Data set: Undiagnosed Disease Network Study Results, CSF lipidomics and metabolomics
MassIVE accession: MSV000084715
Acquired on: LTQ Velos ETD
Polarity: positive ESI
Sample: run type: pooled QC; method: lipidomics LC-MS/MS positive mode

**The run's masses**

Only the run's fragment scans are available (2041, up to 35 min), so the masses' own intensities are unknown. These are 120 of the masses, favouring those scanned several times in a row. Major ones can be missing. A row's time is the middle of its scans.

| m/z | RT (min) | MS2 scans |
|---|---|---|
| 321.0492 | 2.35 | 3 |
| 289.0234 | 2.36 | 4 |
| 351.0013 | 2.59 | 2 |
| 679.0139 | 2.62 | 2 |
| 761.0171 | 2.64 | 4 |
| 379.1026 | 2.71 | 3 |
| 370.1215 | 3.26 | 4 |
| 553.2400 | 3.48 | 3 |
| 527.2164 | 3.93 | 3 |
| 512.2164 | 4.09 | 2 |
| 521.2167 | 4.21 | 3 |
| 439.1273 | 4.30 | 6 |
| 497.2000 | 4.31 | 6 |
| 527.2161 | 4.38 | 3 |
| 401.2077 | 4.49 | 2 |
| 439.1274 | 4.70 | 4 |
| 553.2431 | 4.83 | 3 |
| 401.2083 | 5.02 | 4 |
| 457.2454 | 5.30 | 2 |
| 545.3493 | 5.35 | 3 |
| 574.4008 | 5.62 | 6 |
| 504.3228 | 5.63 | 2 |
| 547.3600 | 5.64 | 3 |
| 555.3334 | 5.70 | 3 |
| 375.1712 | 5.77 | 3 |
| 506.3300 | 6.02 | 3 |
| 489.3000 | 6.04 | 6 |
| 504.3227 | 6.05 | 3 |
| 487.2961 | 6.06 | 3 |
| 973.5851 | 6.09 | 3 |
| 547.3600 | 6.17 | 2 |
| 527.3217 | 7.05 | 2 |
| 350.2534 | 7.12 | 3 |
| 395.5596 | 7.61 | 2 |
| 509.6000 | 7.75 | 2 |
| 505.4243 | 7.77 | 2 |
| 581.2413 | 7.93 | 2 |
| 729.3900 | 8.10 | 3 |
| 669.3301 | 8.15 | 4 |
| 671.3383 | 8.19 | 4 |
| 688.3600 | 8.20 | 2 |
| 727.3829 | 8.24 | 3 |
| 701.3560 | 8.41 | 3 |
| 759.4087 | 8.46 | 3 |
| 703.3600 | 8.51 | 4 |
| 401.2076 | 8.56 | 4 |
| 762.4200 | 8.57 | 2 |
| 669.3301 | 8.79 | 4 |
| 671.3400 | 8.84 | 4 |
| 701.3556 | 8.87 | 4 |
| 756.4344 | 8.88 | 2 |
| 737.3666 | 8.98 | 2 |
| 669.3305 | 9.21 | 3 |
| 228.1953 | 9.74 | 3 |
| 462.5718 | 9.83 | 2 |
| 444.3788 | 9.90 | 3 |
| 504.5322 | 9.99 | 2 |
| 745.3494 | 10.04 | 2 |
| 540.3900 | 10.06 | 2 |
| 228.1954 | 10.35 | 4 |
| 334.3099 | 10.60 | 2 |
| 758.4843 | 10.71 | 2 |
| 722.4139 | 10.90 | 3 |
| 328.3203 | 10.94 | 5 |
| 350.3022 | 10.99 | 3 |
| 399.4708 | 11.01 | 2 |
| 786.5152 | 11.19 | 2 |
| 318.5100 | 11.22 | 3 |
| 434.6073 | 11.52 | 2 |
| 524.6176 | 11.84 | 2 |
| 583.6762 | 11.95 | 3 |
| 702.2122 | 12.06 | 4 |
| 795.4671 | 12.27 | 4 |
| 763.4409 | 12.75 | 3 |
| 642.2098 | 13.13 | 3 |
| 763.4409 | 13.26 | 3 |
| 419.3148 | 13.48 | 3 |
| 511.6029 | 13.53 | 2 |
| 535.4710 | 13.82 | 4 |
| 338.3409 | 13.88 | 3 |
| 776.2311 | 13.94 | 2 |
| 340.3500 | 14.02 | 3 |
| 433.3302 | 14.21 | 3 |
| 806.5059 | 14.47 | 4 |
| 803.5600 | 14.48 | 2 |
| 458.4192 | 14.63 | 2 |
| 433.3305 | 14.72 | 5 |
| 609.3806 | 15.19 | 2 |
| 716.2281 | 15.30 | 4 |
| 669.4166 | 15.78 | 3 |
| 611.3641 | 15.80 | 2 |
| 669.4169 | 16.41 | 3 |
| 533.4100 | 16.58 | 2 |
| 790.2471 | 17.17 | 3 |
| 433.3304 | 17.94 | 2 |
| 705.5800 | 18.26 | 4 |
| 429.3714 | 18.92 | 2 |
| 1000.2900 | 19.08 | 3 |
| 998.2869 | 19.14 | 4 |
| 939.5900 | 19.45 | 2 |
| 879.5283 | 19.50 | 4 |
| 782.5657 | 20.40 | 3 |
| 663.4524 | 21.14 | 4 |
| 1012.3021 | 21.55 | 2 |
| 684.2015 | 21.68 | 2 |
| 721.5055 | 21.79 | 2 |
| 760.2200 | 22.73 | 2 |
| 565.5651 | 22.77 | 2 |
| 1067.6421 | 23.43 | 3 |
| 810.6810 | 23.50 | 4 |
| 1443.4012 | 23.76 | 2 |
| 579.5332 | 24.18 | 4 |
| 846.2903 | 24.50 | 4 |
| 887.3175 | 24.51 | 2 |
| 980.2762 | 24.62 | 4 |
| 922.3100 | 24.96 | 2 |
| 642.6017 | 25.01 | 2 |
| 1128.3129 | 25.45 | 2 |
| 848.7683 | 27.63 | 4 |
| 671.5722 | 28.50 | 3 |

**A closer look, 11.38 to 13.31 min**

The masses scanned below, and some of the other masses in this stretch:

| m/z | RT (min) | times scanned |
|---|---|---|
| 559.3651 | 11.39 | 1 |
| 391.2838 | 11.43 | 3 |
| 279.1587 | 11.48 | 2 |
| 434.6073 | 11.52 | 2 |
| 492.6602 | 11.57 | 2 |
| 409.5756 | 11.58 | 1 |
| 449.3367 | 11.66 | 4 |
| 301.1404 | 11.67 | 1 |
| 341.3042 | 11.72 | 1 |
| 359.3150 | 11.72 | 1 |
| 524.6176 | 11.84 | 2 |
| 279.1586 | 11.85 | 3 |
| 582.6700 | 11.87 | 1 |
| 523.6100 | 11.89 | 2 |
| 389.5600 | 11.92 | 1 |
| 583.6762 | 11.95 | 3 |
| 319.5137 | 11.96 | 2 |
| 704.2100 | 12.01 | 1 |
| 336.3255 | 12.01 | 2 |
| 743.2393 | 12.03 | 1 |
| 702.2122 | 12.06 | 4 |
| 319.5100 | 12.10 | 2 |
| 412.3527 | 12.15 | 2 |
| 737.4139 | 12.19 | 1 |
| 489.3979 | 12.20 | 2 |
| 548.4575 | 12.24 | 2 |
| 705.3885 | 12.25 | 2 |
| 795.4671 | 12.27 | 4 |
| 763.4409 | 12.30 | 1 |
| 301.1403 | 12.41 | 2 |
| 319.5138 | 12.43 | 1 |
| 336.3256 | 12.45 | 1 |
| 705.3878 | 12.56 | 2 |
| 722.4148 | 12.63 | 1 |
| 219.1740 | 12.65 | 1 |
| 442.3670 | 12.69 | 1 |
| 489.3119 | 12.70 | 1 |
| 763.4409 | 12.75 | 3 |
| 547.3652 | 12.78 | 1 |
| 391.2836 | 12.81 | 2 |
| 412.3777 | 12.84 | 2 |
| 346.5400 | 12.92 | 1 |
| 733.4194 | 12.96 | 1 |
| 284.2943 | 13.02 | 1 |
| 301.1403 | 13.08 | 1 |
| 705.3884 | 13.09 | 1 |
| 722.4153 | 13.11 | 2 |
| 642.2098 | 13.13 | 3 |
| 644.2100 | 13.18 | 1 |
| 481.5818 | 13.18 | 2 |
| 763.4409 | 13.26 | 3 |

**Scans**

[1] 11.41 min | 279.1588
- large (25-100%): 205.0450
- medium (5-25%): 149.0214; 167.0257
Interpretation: Composition C16H23O4+; not identified further. This scan alone may not settle the call. Some main peaks are unassigned, so the spectrum may be mixed.

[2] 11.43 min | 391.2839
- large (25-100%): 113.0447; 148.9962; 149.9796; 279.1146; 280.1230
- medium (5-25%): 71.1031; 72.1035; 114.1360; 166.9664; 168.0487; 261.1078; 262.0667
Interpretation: Best ion formula, uncertain: C24H39O4+. This scan alone may not settle the call. Some main peaks are unassigned, so the spectrum may be mixed.

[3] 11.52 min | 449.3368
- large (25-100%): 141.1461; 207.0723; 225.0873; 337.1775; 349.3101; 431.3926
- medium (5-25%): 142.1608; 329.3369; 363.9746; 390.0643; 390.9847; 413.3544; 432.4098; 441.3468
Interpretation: Best ion formula, uncertain: C26H45N2O4+. This scan alone may not settle the call. Some main peaks are unassigned, so the spectrum may be mixed.

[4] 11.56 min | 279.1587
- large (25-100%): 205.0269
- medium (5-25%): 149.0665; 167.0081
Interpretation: Composition C16H23O4+; not identified further. This scan alone may not settle the call. Some main peaks are unassigned, so the spectrum may be mixed.

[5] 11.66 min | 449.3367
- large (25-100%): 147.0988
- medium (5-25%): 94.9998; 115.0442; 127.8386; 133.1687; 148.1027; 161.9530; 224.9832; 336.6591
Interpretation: Best ion formula, uncertain: C26H45N2O4+. This scan alone may not settle the call. Some main peaks are unassigned, so the spectrum may be mixed.

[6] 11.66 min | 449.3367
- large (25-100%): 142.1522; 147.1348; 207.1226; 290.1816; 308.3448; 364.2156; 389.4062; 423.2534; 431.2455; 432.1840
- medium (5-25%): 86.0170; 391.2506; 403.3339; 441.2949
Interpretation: Best ion formula, uncertain: C26H45N2O4+. This scan alone may not settle the call. Some main peaks are unassigned, so the spectrum may be mixed.

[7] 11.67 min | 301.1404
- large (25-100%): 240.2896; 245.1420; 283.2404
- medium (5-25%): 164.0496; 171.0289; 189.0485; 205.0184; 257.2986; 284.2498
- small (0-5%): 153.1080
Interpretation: Best ion formula, uncertain: C16H22NaO4+. This ion alone may not settle the call.

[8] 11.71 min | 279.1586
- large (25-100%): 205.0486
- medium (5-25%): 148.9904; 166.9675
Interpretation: Composition C16H23O4+; not identified further. This scan alone may not settle the call. Some main peaks are unassigned, so the spectrum may be mixed.

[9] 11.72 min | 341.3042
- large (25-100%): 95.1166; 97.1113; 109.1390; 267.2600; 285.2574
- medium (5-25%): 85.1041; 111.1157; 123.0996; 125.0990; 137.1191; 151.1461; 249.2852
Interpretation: Best ion formula, uncertain: C21H41O3+.

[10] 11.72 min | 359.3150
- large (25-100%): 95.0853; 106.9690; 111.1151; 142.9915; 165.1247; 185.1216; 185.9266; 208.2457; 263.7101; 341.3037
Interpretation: Composition C21H43O4+; not identified further.

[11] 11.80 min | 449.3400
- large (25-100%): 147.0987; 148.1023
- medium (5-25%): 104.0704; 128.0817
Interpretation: Small ions: 128.0817 C5H10N3O+, 104.0704 C4H10NO2+. Formula: undetermined. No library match.

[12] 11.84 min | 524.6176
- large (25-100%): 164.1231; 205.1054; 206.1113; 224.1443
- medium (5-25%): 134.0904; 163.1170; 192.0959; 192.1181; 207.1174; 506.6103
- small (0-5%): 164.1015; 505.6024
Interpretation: Likely inorganic or metal-containing ion. This scan alone may not settle the call.

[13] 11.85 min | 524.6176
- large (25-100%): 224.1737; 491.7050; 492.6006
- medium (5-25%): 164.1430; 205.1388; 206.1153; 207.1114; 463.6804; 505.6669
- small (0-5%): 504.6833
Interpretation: Likely inorganic or metal-containing ion. This scan alone may not settle the call.

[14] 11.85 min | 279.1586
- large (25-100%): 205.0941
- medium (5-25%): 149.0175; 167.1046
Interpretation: Composition C16H23O4+; not identified further. Some main peaks are unassigned, so the spectrum may be mixed.

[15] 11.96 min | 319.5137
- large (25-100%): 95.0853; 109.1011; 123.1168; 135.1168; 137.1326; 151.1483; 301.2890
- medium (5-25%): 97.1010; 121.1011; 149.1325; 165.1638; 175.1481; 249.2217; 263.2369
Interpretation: Small ions: 109.1011 C8H13+, 97.1010 C7H13+, 95.0853 C7H11+. Formula: undetermined. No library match.

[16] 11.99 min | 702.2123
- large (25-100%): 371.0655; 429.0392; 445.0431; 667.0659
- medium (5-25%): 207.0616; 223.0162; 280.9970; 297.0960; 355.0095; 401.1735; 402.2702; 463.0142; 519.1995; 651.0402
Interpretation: Likely siloxane background ion. This scan alone may not settle the call.

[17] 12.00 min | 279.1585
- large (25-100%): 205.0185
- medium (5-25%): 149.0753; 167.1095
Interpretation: Best ion formula, uncertain: C16H23O4+. This scan alone may not settle the call. Some main peaks are unassigned, so the spectrum may be mixed.

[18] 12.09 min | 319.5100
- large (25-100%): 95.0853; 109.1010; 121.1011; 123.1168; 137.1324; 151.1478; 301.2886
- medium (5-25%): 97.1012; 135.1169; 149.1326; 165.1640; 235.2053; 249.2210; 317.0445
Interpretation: Small ions: 109.1010 C8H13+, 97.1012 C7H13+, 95.0853 C7H11+. Formula: undetermined. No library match.

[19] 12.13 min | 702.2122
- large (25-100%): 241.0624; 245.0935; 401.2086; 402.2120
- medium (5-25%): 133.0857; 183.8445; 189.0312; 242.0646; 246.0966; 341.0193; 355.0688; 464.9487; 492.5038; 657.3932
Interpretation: Likely siloxane background ion. This scan alone may not settle the call.

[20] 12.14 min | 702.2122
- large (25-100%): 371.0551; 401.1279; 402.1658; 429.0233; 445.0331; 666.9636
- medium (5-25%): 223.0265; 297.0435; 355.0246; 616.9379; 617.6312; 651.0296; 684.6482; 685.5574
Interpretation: Likely siloxane background ion. This scan alone may not settle the call.

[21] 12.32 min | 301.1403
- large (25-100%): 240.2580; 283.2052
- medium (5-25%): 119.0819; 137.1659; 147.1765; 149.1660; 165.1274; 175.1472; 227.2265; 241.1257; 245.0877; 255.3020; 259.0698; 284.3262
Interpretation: Composition C16H22NaO4+; not identified further. This scan alone may not settle the call.

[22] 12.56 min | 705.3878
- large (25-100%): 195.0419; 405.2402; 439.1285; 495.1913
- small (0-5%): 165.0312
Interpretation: Ranked ion formulas (unconfirmed): C40H59NaO7P+ 0.14. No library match.

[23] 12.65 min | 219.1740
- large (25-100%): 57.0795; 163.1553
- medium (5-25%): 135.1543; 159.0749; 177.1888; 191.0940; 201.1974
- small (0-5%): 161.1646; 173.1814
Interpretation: Composition C15H23O+; not identified further. This scan alone may not settle the call. Some main peaks are unassigned, so the spectrum may be mixed.

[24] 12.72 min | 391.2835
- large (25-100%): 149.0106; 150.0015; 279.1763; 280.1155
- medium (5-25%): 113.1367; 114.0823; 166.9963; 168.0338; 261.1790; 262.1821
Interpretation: Best ion formula, uncertain: C24H39O4+. This scan alone may not settle the call. Some main peaks are unassigned, so the spectrum may be mixed.

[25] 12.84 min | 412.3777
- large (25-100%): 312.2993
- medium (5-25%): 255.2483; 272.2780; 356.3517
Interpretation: Composition C25H50NO3+; not identified further. This scan alone may not settle the call.

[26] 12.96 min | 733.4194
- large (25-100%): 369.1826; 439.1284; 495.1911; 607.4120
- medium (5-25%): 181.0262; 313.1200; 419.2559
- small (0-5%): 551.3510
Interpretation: Ranked ion formulas (unconfirmed): C37H67O10P2+ 0.23. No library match.

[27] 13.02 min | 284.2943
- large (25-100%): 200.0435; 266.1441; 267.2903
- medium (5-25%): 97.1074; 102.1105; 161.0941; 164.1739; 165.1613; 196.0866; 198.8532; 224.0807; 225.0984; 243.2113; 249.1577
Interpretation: Best ion formula, uncertain: C18H38NO+.

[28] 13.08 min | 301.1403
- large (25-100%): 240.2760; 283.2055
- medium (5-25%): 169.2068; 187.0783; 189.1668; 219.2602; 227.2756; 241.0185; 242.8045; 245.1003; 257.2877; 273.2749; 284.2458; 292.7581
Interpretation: Composition C16H22NaO4+; not identified further. This ion alone may not settle the call.

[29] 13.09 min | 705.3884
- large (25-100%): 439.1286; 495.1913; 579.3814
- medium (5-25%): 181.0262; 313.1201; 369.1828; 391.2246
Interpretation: Ranked ion formulas (unconfirmed): C35H63O10P2+ 0.11. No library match.

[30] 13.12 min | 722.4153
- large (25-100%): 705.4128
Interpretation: Ranked ion formulas (unconfirmed): C31H64NO17+ 0.09. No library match.

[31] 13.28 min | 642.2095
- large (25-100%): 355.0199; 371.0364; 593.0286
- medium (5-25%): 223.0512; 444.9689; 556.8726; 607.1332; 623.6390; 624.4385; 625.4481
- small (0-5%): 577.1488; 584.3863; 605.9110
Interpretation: Likely siloxane background ion. This scan alone may not settle the call.

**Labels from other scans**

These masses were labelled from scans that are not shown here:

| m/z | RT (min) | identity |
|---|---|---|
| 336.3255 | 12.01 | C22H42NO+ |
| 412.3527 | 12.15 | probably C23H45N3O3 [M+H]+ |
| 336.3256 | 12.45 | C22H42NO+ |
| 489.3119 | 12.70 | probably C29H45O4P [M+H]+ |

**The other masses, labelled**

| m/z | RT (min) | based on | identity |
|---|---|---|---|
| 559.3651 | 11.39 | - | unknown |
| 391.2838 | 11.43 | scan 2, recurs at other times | tentatively C24H39O4+ (the spectrum may be mixed) (perhaps background, or a peak's tail) |
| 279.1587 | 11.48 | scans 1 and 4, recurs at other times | probably C16H23O4+ (the spectrum may be mixed) (perhaps background, or a peak's tail) |
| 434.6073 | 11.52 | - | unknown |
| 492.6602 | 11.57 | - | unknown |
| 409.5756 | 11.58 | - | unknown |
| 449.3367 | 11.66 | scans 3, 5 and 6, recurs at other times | tentatively C26H45N2O4+ (the spectrum may be mixed) (perhaps background, or a peak's tail) |
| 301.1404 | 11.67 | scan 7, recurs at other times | tentatively C16H22NaO4+ (perhaps background, or a peak's tail) |
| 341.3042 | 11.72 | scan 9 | tentatively C21H41O3+ |
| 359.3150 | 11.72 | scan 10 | probably C21H43O4+ |
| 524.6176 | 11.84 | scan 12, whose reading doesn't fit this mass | unknown |
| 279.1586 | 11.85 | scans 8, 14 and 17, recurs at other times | probably C16H23O4+ (the spectrum may be mixed) (perhaps background, or a peak's tail) |
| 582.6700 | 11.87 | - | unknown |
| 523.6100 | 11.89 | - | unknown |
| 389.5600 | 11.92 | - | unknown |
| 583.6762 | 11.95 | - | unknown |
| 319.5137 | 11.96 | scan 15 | unknown |
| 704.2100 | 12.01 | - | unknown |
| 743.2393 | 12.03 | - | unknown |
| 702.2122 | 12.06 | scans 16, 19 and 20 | probably a siloxane background ion |
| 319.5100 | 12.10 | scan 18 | unknown |
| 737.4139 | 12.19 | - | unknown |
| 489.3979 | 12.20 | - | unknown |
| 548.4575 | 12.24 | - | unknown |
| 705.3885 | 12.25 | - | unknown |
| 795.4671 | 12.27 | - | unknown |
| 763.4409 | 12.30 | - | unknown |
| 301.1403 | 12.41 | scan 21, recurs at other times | probably C16H22NaO4+ (perhaps background, or a peak's tail) |
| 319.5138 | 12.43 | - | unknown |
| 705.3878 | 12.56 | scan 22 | unknown |
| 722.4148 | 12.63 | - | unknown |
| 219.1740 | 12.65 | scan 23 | probably C15H23O+ (the spectrum may be mixed) |
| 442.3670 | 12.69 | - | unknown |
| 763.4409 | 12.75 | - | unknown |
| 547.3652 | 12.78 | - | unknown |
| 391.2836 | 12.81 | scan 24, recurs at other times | tentatively C24H39O4+ (the spectrum may be mixed) (perhaps background, or a peak's tail) |
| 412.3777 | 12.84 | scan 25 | probably C25H50NO3+ |
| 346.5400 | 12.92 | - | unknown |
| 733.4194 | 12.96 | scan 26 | unknown |
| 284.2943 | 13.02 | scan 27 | tentatively C18H38NO+ |
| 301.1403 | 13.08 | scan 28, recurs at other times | probably C16H22NaO4+ (perhaps background, or a peak's tail) |
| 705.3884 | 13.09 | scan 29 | unknown |
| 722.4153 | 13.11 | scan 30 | unknown |
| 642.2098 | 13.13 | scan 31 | probably a siloxane background ion |
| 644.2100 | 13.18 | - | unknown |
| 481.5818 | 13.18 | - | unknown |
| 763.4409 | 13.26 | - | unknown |